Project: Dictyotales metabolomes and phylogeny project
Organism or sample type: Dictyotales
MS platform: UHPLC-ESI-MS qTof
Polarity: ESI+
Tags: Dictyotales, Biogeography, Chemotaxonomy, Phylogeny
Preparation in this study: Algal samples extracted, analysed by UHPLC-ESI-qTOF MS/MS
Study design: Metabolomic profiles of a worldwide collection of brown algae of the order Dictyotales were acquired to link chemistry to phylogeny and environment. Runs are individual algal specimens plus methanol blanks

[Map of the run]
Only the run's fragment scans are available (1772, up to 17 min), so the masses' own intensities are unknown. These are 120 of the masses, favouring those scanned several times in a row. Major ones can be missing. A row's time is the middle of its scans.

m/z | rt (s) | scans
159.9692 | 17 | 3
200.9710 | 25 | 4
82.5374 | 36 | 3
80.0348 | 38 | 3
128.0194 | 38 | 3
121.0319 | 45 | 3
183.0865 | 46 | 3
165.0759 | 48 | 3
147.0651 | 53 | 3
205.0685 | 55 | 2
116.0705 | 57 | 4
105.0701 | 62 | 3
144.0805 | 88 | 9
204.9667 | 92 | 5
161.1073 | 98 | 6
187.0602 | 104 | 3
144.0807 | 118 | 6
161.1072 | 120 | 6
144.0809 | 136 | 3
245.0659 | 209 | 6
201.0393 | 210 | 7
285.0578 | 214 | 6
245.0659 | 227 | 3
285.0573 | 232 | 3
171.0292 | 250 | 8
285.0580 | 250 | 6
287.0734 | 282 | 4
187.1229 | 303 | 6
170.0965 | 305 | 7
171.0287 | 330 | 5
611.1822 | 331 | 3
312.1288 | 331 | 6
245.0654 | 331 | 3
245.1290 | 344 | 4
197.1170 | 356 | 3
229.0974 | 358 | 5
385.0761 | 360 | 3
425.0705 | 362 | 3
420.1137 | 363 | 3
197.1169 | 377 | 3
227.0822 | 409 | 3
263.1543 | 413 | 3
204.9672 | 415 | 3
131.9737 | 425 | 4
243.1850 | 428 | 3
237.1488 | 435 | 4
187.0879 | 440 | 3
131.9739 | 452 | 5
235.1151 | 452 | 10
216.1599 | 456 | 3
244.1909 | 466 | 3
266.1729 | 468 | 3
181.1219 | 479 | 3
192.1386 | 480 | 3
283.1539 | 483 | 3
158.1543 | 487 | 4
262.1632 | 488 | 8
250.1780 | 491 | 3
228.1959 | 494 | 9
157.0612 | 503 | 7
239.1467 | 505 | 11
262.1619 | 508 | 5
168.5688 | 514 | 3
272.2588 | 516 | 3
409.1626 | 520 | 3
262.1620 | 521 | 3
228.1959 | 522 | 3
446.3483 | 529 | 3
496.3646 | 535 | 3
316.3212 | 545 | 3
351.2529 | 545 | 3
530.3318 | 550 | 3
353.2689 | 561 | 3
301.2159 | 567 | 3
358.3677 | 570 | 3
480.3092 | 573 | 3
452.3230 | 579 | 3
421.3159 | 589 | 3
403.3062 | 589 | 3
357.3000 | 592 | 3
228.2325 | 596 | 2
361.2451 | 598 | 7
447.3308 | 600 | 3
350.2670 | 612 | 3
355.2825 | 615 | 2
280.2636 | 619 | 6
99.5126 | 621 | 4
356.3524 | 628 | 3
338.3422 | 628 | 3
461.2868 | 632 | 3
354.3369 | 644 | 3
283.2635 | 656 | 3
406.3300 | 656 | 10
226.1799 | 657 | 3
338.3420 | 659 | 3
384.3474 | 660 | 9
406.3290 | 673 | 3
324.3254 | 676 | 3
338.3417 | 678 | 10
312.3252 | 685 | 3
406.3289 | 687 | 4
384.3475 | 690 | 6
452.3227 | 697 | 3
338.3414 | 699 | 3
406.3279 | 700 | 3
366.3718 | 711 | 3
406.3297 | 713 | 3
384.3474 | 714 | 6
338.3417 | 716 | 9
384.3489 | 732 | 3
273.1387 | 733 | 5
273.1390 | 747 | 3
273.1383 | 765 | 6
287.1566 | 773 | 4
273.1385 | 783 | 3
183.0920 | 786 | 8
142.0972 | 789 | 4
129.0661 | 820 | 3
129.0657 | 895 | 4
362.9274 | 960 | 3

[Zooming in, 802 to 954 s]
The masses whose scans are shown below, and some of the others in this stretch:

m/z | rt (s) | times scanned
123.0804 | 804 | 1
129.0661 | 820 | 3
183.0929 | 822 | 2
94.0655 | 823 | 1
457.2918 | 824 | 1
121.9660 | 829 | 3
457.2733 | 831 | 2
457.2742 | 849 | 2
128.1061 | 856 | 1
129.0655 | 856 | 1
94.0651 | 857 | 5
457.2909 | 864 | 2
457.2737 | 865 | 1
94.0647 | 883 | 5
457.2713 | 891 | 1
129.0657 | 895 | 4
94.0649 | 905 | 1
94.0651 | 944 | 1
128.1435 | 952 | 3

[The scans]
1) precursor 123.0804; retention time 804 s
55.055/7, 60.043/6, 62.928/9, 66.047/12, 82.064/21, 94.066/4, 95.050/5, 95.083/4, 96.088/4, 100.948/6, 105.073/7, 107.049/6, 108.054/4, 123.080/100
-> Ion C8H11O+, likely [M+H]+ of C8H10O; structure open.

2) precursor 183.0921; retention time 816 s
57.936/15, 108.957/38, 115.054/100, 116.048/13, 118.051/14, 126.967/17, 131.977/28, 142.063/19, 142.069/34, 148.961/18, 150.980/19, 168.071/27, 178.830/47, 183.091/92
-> Tentative composition C12H11N2+. Some main peaks are unassigned, so the spectrum may be mixed.

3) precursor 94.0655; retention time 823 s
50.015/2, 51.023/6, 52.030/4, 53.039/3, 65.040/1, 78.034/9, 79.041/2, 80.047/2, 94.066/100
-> Ion C6H8N+, likely [M+H]+ of C6H7N; structure open. Class: Pyridines and derivatives.
Structure candidates, most likely first: 2-Methylpyridine, Cc1ccccn1 as [M+H]+: 0.22; 4-Methylpyridine, Cc1ccncc1 as [M+H]+: 0.22; N-Methylpyridinium, C[n+]1ccccc1 as [M]+: 0.09; 3-Methylpyridine, Cc1cccnc1 as [M+H]+: 0.08; something else: 0.39
Peak formulas, by exact mass: m/z 50.015 C4H2+•; m/z 51.023 C4H3+; m/z 53.039 C4H5+; m/z 78.034 C5H4N+; m/z 94.066 C6H8N+ (precursor)

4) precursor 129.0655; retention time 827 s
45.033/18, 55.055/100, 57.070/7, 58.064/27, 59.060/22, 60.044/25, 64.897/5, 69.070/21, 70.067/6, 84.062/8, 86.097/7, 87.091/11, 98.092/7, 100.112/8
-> Ion C5H9N2O2+, likely [M+H]+ of C5H8N2O2; structure open.
Peak formulas, by exact mass: m/z 45.033 C2H5O+; m/z 55.055 C4H7+; m/z 57.070 C4H9+; m/z 58.064 C3H8N+; m/z 59.060 C2H7N2+; m/z 60.044 C2H6NO+

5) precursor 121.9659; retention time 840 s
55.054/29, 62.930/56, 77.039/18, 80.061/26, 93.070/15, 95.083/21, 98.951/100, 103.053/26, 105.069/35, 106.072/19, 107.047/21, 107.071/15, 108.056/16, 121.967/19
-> No confident formula. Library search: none.

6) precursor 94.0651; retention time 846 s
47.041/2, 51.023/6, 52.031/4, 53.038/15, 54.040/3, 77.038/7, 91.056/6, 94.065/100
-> The ion is C6H8N+.
Peak formulas, by exact mass: m/z 51.023 C4H3+; m/z 53.038 C4H5+; m/z 77.038 C6H5+; m/z 94.065 C6H8N+ (precursor)

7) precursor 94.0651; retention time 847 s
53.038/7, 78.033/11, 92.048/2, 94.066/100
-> The ion is C6H8N+.
Peak formulas, by exact mass: m/z 53.038 C4H5+; m/z 78.033 C5H4N+; m/z 94.066 C6H8N+ (precursor)

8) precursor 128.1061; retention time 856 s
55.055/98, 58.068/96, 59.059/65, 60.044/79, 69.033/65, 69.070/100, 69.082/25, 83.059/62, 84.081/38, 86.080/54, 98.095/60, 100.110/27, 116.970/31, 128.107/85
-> The ion is C7H14NO+. This scan alone may not settle the call.

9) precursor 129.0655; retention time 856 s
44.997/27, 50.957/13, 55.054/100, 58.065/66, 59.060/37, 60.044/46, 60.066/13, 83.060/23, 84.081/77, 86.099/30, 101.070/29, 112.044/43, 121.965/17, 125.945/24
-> Ion C5H9N2O2+, likely [M+H]+ of C5H8N2O2; structure open.
Peak formulas, by exact mass: m/z 44.997 CHO2+; m/z 55.054 C4H7+; m/z 58.065 C3H8N+; m/z 59.060 C2H7N2+; m/z 60.044 C2H6NO+; m/z 83.060 C4H7N2+; m/z 101.070 C4H9N2O+

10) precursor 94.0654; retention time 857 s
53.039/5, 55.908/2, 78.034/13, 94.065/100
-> The ion is C6H8N+.
Peak formulas, by exact mass: m/z 53.039 C4H5+; m/z 78.034 C5H4N+; m/z 94.065 C6H8N+ (precursor)

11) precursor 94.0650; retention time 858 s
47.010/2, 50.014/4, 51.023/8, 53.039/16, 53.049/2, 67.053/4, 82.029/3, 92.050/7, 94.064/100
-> The ion is C6H8N+.
Peak formulas, by exact mass: m/z 51.023 C4H3+; m/z 53.039 C4H5+; m/z 94.064 C6H8N+ (precursor)

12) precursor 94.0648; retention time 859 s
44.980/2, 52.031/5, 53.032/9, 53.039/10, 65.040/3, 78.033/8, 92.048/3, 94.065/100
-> The ion is C6H8N+.
Peak formulas, by exact mass: m/z 53.039 C4H5+; m/z 78.033 C5H4N+; m/z 94.065 C6H8N+ (precursor)

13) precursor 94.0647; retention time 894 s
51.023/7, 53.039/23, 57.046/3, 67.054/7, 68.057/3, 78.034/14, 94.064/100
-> The ion is C6H8N+. Class: Pyridines and derivatives.
Peak formulas, by exact mass: m/z 51.023 C4H3+; m/z 53.039 C4H5+; m/z 67.054 C5H7+; m/z 78.034 C5H4N+; m/z 94.064 C6H8N+ (precursor)

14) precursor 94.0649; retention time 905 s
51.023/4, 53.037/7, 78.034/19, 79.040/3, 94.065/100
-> The ion is C6H8N+.
Peak formulas, by exact mass: m/z 51.023 C4H3+; m/z 78.034 C5H4N+; m/z 94.065 C6H8N+ (precursor)

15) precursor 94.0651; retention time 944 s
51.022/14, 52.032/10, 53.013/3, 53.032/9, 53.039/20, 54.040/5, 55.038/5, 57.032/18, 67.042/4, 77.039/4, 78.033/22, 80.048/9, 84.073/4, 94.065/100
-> The ion is C6H8N+. Class: Pyridines and derivatives.
Peak formulas, by exact mass: m/z 51.022 C4H3+; m/z 53.039 C4H5+; m/z 77.039 C6H5+; m/z 78.033 C5H4N+; m/z 94.065 C6H8N+ (precursor)

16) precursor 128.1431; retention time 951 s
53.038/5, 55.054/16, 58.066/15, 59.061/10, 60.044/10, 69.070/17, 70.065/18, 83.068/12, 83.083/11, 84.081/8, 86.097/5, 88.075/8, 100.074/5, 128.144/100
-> Ion C8H18N+, likely [M+H]+ of C8H17N; structure open.
Peak formulas, by exact mass: m/z 53.038 C4H5+; m/z 55.054 C4H7+; m/z 58.066 C3H8N+; m/z 69.070 C5H9+; m/z 70.065 C4H8N+; m/z 84.081 C5H10N+; m/z 86.097 C5H12N+; m/z 128.144 C8H18N+ (precursor)

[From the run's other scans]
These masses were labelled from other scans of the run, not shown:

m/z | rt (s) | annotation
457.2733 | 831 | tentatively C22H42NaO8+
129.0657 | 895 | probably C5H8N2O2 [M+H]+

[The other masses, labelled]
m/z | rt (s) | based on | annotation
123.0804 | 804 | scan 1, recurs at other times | probably C8H10O [M+H]+ (perhaps background, or a peak's tail)
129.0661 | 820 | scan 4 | probably C5H8N2O2 [M+H]+
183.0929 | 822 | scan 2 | tentatively C12H11N2+ (the spectrum may be mixed)
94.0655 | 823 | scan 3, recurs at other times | probably C6H7N [M+H]+ (perhaps background, or a peak's tail)
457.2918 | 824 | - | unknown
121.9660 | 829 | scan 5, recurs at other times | unknown (perhaps background, or a peak's tail)
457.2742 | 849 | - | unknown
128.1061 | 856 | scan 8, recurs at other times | probably C7H14NO+ (perhaps background, or a peak's tail)
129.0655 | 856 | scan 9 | probably C5H8N2O2 [M+H]+
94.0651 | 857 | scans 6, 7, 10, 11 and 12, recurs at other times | C6H8N+ (perhaps background, or a peak's tail)
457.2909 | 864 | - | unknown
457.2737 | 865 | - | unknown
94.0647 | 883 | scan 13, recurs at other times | C6H8N+ (perhaps background, or a peak's tail)
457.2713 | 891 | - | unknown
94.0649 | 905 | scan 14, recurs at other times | C6H8N+ (perhaps background, or a peak's tail)
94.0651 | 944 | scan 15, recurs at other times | C6H8N+ (perhaps background, or a peak's tail)
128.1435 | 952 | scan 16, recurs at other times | probably C8H17N [M+H]+ (perhaps background, or a peak's tail)